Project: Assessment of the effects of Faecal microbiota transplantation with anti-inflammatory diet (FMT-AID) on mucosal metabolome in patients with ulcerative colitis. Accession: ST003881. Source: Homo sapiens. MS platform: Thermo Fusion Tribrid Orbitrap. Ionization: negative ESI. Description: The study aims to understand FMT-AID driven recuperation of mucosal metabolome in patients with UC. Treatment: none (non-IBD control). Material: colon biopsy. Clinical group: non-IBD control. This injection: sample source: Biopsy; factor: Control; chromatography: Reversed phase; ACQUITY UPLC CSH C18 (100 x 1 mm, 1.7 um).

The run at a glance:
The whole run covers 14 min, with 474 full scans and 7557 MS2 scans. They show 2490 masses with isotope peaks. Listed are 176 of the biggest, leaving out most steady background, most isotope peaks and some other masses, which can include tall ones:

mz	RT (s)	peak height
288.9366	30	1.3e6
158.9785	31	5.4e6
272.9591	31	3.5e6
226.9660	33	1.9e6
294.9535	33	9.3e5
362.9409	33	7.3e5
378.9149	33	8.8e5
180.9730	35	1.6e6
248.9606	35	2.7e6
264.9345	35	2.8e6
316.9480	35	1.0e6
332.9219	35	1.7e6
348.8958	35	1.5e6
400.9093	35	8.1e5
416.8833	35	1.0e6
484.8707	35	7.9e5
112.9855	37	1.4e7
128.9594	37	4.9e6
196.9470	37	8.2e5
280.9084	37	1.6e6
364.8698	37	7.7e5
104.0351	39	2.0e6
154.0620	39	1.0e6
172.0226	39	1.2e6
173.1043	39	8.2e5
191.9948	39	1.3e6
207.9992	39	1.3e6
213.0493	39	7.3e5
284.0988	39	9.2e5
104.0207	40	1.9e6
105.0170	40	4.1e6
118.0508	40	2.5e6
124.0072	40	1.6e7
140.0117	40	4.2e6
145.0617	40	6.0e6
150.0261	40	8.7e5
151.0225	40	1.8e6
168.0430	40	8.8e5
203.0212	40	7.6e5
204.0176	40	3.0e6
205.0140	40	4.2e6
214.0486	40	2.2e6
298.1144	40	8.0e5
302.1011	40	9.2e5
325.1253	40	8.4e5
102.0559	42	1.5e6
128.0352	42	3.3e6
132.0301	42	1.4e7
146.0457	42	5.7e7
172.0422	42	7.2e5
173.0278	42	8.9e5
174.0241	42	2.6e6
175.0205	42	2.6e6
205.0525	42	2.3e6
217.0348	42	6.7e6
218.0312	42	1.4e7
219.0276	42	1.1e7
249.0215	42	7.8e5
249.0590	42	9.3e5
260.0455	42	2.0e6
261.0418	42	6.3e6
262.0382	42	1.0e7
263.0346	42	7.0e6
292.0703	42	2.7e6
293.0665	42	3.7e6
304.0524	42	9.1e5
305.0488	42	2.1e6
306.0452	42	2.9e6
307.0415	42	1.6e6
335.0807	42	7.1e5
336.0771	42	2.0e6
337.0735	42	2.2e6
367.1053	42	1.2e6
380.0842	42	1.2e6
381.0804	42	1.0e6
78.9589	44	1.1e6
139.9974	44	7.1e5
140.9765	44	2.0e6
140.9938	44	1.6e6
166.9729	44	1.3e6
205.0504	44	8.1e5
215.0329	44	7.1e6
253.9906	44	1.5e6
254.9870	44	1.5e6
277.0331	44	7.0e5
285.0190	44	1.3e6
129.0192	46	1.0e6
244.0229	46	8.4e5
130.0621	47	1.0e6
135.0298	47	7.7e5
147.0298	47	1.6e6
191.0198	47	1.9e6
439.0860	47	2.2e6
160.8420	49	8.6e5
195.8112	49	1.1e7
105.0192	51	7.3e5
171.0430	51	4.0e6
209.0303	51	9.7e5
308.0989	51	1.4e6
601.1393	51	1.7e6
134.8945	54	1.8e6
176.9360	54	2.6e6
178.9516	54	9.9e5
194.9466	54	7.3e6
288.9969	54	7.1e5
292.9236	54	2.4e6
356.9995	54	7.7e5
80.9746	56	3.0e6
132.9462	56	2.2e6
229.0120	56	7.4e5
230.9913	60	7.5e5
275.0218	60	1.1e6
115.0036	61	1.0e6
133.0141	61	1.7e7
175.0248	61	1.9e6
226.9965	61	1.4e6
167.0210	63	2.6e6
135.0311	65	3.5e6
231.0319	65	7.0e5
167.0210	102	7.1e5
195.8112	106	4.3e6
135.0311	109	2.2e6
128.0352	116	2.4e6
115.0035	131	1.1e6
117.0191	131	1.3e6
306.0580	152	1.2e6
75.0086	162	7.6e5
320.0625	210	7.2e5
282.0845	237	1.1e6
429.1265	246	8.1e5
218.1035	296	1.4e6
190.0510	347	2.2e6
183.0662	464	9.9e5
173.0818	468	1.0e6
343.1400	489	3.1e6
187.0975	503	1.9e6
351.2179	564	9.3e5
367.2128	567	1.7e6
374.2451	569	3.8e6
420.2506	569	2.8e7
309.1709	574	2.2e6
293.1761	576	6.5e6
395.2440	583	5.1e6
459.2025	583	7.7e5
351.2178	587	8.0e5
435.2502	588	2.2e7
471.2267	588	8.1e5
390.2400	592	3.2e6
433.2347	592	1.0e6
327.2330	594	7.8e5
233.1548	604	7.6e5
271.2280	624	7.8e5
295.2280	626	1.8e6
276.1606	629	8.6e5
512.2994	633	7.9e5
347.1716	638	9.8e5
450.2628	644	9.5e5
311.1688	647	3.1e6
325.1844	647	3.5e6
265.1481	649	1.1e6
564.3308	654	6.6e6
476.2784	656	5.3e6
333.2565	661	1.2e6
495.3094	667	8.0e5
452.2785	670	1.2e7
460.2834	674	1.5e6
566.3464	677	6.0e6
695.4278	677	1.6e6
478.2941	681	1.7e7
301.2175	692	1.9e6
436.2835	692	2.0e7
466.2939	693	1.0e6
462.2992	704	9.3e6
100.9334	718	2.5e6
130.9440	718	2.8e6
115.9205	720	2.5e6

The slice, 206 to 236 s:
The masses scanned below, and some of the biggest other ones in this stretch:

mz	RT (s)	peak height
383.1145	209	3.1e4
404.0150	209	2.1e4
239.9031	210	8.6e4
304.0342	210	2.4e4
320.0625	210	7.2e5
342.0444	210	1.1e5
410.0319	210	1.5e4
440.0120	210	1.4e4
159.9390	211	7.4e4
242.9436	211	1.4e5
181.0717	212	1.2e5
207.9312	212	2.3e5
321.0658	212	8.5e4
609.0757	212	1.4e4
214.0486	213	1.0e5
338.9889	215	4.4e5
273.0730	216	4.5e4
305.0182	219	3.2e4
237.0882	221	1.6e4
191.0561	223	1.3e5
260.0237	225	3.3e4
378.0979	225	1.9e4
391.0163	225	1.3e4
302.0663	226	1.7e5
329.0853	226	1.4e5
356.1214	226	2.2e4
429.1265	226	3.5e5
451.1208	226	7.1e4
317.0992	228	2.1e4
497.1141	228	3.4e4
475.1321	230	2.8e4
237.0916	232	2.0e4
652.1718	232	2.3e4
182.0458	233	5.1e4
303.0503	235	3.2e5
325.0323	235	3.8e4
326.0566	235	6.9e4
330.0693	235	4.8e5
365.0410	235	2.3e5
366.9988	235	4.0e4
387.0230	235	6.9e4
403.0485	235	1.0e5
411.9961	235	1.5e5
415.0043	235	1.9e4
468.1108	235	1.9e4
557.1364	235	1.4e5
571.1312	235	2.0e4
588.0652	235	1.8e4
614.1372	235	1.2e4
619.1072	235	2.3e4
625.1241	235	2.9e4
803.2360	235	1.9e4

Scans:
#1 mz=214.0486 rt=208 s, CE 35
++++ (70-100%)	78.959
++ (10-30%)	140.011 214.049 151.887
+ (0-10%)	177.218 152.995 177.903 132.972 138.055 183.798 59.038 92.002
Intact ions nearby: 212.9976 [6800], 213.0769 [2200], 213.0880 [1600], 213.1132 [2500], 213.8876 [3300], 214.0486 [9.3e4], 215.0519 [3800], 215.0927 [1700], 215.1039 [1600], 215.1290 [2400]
The ion is C5H13NO6P-. Estimated probability 1.00.
Fragment ions: 78.959 O3P-; 140.011 C2H7NO4P- (C3H6O2 lost); 152.995 C3H6O5P- (C2H7NO lost); 214.049 precursor

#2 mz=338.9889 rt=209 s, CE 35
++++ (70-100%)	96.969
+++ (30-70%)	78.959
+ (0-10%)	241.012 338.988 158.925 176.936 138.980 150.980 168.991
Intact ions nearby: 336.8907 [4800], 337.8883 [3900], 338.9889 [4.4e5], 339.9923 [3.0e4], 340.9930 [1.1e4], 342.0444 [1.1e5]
C6H13O12P2-; most likely C6H14O12P2 as [M-H]-. No structure assigned. Estimated probability 0.99.
Fragment ions: 78.959 O3P-; 96.969 H2O4P-; 241.012 C6H10O8P- (H3PO4 lost); 338.988 precursor

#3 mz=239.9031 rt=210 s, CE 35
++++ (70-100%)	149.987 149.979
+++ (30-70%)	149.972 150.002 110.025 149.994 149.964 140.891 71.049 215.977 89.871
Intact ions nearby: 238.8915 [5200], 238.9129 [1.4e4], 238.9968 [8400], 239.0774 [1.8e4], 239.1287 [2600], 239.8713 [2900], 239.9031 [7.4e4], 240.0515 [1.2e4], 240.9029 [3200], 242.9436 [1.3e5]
Likely inorganic or metal-containing ion. This scan alone may not settle the call. Estimated probability 0.78.

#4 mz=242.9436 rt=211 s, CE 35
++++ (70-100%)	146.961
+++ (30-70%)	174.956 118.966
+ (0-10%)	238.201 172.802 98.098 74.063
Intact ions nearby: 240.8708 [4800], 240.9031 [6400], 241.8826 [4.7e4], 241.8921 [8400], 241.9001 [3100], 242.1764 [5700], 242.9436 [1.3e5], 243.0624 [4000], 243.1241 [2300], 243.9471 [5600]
Likely inorganic or metal-containing ion. This scan alone may not settle the call. Estimated probability 0.78.

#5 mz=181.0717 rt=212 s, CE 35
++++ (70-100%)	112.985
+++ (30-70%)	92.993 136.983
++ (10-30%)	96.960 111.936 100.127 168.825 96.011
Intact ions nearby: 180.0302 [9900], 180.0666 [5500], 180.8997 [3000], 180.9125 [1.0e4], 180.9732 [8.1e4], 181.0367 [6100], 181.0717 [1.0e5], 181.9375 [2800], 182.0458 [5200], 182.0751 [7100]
Best ion formula, uncertain: C6H13O6-. Much of the strong signal is not assigned to this ion. The spectrum may be mixed.

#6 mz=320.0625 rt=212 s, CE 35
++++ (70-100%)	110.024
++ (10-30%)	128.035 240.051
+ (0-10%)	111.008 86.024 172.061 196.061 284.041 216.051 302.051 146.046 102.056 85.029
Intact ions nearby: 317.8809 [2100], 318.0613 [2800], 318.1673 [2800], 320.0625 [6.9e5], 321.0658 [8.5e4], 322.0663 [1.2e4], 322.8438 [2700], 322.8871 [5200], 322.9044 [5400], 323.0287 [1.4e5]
C11H14NO10-; most likely C11H15NO10 as [M-H]-. No structure assigned. Estimated probability 1.00.
Fragment ions: 86.024 C3H4NO2-; 110.024 C5H4NO2-; 111.008 C5H3O3-; 128.035 C5H6NO3-; 240.051 C10H10NO6- (CH4O4 lost)
Possible structures for C11H15NO10 [M-H]- (probability): O=C(O)CCC(NC(=O)CC(O)(CC(=O)O)C(=O)O)C(=O)O, p=0.47; O=C(O)CCC(NC(=O)C(O)(CC(=O)O)CC(=O)O)C(=O)O, p=0.30; other, p=0.23

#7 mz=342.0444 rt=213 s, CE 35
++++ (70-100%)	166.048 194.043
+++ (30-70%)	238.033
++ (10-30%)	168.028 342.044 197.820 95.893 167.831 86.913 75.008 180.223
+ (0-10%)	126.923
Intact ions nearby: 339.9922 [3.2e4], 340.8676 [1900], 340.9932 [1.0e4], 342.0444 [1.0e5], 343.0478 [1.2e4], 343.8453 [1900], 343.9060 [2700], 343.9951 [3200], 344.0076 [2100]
Comes out with scan 6, and together they fit one molecule, C11H15NO10, as [M-H]- there and [M+Na-2H]- here. So this ion is probably C11H13NNaO10-.
Fragment ions: 75.008 C2H3O3-; 166.048 C6H9NNaO3-; 168.028 C5H7NNaO4-; 194.043 C7H9NNaO4-; 238.033 C8H9NNaO6-; 342.044 precursor

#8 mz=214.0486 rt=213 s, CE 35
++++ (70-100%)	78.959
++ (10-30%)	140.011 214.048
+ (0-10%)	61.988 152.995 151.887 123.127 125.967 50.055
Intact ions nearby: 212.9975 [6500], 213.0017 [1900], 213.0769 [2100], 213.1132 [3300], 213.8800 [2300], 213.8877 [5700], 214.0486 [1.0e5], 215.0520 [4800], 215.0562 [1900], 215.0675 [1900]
The ion is C5H13NO6P-. Estimated probability 1.00.
Fragment ions: 78.959 O3P-; 140.011 C2H7NO4P- (C3H6O2 lost); 152.995 C3H6O5P- (C2H7NO lost); 214.048 precursor

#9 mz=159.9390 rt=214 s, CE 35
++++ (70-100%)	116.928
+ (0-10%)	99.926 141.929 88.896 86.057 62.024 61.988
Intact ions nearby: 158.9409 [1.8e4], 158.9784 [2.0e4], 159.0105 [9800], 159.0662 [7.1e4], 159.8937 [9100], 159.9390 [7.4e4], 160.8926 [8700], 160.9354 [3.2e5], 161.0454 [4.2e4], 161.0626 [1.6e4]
Likely inorganic or metal-containing ion. Estimated probability 0.80.

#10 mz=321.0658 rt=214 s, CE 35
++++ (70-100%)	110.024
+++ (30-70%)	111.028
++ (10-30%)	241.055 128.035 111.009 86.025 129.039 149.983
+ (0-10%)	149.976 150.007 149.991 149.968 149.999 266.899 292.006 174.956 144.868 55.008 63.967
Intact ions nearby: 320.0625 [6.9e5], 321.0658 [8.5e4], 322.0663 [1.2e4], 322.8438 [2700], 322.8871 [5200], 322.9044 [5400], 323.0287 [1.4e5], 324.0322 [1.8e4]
C11H14NO10-; most likely C11H15NO10 as [M-H]-. No structure assigned. Estimated probability 0.93. Likely class: Carboxylic acids and derivatives. The selected precursor is its M+1 isotope peak.

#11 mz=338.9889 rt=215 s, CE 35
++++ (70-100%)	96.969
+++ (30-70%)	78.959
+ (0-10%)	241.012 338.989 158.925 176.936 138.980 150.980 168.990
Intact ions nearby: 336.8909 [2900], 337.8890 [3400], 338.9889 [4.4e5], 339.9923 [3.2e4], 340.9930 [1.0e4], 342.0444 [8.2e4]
C6H13O12P2-; most likely C6H14O12P2 as [M-H]-. No structure assigned. Estimated probability 0.99. Likely class: Organooxygen compounds.
Fragment ions: 78.959 O3P-; 96.969 H2O4P-; 241.012 C6H10O8P- (H3PO4 lost); 338.989 precursor

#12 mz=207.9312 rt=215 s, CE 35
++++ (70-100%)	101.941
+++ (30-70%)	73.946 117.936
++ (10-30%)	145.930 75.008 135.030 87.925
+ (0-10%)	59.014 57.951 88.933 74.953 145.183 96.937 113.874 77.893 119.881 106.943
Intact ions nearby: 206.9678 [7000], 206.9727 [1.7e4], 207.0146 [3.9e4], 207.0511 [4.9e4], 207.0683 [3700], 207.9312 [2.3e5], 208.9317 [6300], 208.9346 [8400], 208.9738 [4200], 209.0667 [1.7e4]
Likely inorganic or metal-containing ion. Estimated probability 0.80.

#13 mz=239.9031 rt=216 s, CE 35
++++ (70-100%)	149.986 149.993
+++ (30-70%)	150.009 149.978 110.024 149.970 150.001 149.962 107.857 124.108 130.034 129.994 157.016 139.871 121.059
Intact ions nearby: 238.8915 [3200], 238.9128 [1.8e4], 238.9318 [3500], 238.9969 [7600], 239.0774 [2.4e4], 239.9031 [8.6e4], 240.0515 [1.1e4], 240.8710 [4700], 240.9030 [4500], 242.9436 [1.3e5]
Likely inorganic or metal-containing ion. This scan alone may not settle the call. Estimated probability 0.78.

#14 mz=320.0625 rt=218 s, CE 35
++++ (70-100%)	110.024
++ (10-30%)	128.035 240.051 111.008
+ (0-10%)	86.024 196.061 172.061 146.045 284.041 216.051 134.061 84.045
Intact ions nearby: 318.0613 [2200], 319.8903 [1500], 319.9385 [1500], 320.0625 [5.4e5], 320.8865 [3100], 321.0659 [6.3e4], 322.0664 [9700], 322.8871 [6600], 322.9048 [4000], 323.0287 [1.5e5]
C11H14NO10-; most likely C11H15NO10 as [M-H]-. No structure assigned. Estimated probability 1.00.
Fragment ions: 86.024 C3H4NO2-; 110.024 C5H4NO2-; 111.008 C5H3O3-; 128.035 C5H6NO3-; 240.051 C10H10NO6- (CH4O4 lost)
Possible structures for C11H15NO10 [M-H]- (probability): O=C(O)CCC(NC(=O)CC(O)(CC(=O)O)C(=O)O)C(=O)O, p=0.47; O=C(O)CCC(NC(=O)C(O)(CC(=O)O)CC(=O)O)C(=O)O, p=0.30; other, p=0.23

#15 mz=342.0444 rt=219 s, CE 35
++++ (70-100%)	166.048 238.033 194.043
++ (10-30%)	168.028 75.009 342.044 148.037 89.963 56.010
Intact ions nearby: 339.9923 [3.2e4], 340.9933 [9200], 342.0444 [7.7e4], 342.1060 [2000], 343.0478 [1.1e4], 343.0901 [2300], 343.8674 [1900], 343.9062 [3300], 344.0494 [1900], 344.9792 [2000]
Elutes with scan 6, and the two masses fit one molecule, C11H15NO10, as [M-H]- there and [M+Na-2H]- here. So this ion is probably C11H13NNaO10-.
Fragment ions: 75.009 C2H3O3-; 148.037 C6H7NNaO2-; 166.048 C6H9NNaO3-; 168.028 C5H7NNaO4-; 194.043 C7H9NNaO4-; 238.033 C8H9NNaO6-; 342.044 precursor

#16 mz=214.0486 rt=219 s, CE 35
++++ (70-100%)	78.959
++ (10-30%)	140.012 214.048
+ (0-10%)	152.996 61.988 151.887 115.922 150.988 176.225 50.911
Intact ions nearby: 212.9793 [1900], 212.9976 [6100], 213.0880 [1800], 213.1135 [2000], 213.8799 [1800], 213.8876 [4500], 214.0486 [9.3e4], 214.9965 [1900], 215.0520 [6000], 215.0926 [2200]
The ion is C5H13NO6P-. Estimated probability 1.00.
Fragment ions: 78.959 O3P-; 140.012 C2H7NO4P- (C3H6O2 lost); 152.996 C3H6O5P- (C2H7NO lost); 214.048 precursor

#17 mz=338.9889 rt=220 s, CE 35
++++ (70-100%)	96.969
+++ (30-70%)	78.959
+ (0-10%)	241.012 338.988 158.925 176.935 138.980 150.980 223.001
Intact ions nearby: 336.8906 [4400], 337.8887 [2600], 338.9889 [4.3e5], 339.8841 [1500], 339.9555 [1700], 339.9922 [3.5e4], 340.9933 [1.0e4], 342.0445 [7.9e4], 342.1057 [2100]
C6H13O12P2-; most likely C6H14O12P2 as [M-H]-. No structure assigned. Estimated probability 0.99.
Fragment ions: 78.959 O3P-; 96.969 H2O4P-; 241.012 C6H10O8P- (H3PO4 lost); 338.988 precursor

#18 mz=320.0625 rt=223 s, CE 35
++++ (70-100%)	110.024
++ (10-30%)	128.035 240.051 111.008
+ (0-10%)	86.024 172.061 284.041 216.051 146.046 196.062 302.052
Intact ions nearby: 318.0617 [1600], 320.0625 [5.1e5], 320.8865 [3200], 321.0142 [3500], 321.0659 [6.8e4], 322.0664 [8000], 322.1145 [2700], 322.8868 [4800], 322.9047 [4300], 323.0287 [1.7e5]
C11H14NO10-; most likely C11H15NO10 as [M-H]-. No structure assigned. Estimated probability 1.00.
Fragment ions: 86.024 C3H4NO2-; 110.024 C5H4NO2-; 111.008 C5H3O3-; 128.035 C5H6NO3-; 240.051 C10H10NO6- (CH4O4 lost)
Possible structures for C11H15NO10 [M-H]- (probability): O=C(O)CCC(NC(=O)CC(O)(CC(=O)O)C(=O)O)C(=O)O, p=0.47; O=C(O)CCC(NC(=O)C(O)(CC(=O)O)CC(=O)O)C(=O)O, p=0.30; other, p=0.23

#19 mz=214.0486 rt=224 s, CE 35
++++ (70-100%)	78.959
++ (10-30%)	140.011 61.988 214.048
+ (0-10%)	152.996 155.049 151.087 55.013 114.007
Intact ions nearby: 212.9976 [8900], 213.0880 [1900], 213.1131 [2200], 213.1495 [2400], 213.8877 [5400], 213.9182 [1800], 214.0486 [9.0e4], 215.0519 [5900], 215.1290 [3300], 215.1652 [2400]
The ion is C5H13NO6P-. Estimated probability 1.00.
Fragment ions: 78.959 O3P-; 140.011 C2H7NO4P- (C3H6O2 lost); 152.996 C3H6O5P- (C2H7NO lost); 214.048 precursor

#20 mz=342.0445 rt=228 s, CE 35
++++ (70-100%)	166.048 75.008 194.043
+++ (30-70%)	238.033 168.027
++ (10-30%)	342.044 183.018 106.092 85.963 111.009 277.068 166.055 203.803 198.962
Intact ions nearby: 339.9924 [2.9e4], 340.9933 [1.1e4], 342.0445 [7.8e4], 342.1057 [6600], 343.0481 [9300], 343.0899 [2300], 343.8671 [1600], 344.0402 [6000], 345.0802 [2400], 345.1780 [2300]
This mass peaks at the same time as that of scan 6, and the two masses fit one molecule, C11H15NO10, as [M-H]- there and [M+Na-2H]- here. So this ion is probably C11H13NNaO10-.
Fragment ions: 75.008 C2H3O3-; 111.009 C5H3O3-; 166.048 C6H9NNaO3-; 168.027 C5H7NNaO4-; 183.018 C7H5NO5-•; 194.043 C7H9NNaO4-; 238.033 C8H9NNaO6-; 342.044 precursor

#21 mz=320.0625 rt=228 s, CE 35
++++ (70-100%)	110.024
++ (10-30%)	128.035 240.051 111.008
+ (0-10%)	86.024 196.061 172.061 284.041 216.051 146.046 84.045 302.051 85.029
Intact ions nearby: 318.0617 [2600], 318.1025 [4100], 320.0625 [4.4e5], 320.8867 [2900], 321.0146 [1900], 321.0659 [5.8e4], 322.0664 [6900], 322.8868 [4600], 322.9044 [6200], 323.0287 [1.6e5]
C11H14NO10-; most likely C11H15NO10 as [M-H]-. No structure assigned. Estimated probability 1.00. Likely class: Carboxylic acids and derivatives.
Fragment ions: 86.024 C3H4NO2-; 110.024 C5H4NO2-; 111.008 C5H3O3-; 128.035 C5H6NO3-; 240.051 C10H10NO6- (CH4O4 lost)
Possible structures for C11H15NO10 [M-H]- (probability): O=C(O)CCC(NC(=O)CC(O)(CC(=O)O)C(=O)O)C(=O)O, p=0.47; O=C(O)CCC(NC(=O)C(O)(CC(=O)O)CC(=O)O)C(=O)O, p=0.30; other, p=0.23

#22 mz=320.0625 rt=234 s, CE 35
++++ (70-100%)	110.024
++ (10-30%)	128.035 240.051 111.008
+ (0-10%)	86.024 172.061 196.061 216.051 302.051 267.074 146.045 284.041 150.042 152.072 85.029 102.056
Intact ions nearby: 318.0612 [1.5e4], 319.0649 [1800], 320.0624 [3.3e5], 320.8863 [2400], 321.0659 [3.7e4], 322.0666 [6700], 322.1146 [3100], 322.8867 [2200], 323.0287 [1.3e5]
C11H14NO10-; most likely C11H15NO10 as [M-H]-. No structure assigned. Estimated probability 1.00.
Fragment ions: 86.024 C3H4NO2-; 110.024 C5H4NO2-; 111.008 C5H3O3-; 128.035 C5H6NO3-; 240.051 C10H10NO6- (CH4O4 lost)
Possible structures for C11H15NO10 [M-H]- (probability): O=C(O)CCC(NC(=O)CC(O)(CC(=O)O)C(=O)O)C(=O)O, p=0.47; O=C(O)CCC(NC(=O)C(O)(CC(=O)O)CC(=O)O)C(=O)O, p=0.30; other, p=0.23

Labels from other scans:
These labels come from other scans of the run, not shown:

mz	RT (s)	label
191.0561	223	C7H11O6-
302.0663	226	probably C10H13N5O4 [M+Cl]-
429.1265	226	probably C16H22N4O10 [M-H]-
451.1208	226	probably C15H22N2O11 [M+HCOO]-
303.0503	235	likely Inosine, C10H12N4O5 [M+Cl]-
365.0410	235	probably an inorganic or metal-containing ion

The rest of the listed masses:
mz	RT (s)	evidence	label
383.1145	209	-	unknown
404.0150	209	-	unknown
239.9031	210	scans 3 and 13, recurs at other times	probably an inorganic or metal-containing ion (perhaps background, or a peak's tail)
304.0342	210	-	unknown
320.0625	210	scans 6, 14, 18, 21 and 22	probably C11H15NO10 [M-H]-
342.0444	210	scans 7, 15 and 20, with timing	probably [M+Na-2H]- of the molecule that gives 320.0625 (C11H15NO10)
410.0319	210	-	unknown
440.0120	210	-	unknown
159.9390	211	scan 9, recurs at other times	probably an inorganic or metal-containing ion (perhaps background, or a peak's tail)
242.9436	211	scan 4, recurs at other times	probably an inorganic or metal-containing ion (perhaps background, or a peak's tail)
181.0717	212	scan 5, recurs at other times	tentatively C6H13O6- (the spectrum may be mixed) (perhaps background, or a peak's tail)
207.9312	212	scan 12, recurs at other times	probably an inorganic or metal-containing ion (perhaps background, or a peak's tail)
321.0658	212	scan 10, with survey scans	probably an isotope peak of 320.0625
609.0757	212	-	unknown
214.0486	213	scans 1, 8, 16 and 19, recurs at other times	C5H13NO6P- (perhaps background, or a peak's tail)
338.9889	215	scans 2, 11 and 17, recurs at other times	probably C6H14O12P2 [M-H]- (perhaps background, or a peak's tail)
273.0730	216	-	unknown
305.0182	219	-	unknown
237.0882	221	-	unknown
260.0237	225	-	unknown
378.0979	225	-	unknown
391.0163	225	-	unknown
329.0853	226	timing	probably [M+NO3]- of the molecule that gives 302.0663 (C10H13N5O4)
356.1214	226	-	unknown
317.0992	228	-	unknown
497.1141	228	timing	probably [M-H+HCOONa]- of the molecule that gives 429.1265 (C16H22N4O10)
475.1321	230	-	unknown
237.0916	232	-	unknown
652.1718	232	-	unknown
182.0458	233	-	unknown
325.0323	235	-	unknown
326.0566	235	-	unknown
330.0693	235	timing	probably [M+NO3]- of the molecule that gives 303.0503 (likely Inosine)
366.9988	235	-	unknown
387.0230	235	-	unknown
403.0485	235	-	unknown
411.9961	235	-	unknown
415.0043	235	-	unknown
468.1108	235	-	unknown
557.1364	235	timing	probably [2M+Na-2H]- of the molecule that gives 303.0503 (likely Inosine)
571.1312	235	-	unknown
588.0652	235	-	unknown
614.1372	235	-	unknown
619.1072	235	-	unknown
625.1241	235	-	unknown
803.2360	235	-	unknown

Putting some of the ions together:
- At 210 s, 2 masses probably come from one molecule, C11H15NO10: 320.0625 [M-H]- and 342.0444 [M+Na-2H]-.
- At 226 s, 2 masses probably come from one molecule, C16H22N4O10: 429.1265 [M-H]- and 497.1141 [M-H+HCOONa]-.
- At 226 s, 2 masses probably come from one molecule, C10H13N5O4: 302.0663 [M+Cl]- and 329.0853 [M+NO3]-.
- At 235 s, 3 masses probably come from one molecule, likely Inosine (C10H12N4O5): 303.0503 [M+Cl]-, 330.0693 [M+NO3]- and 557.1364 [2M+Na-2H]-.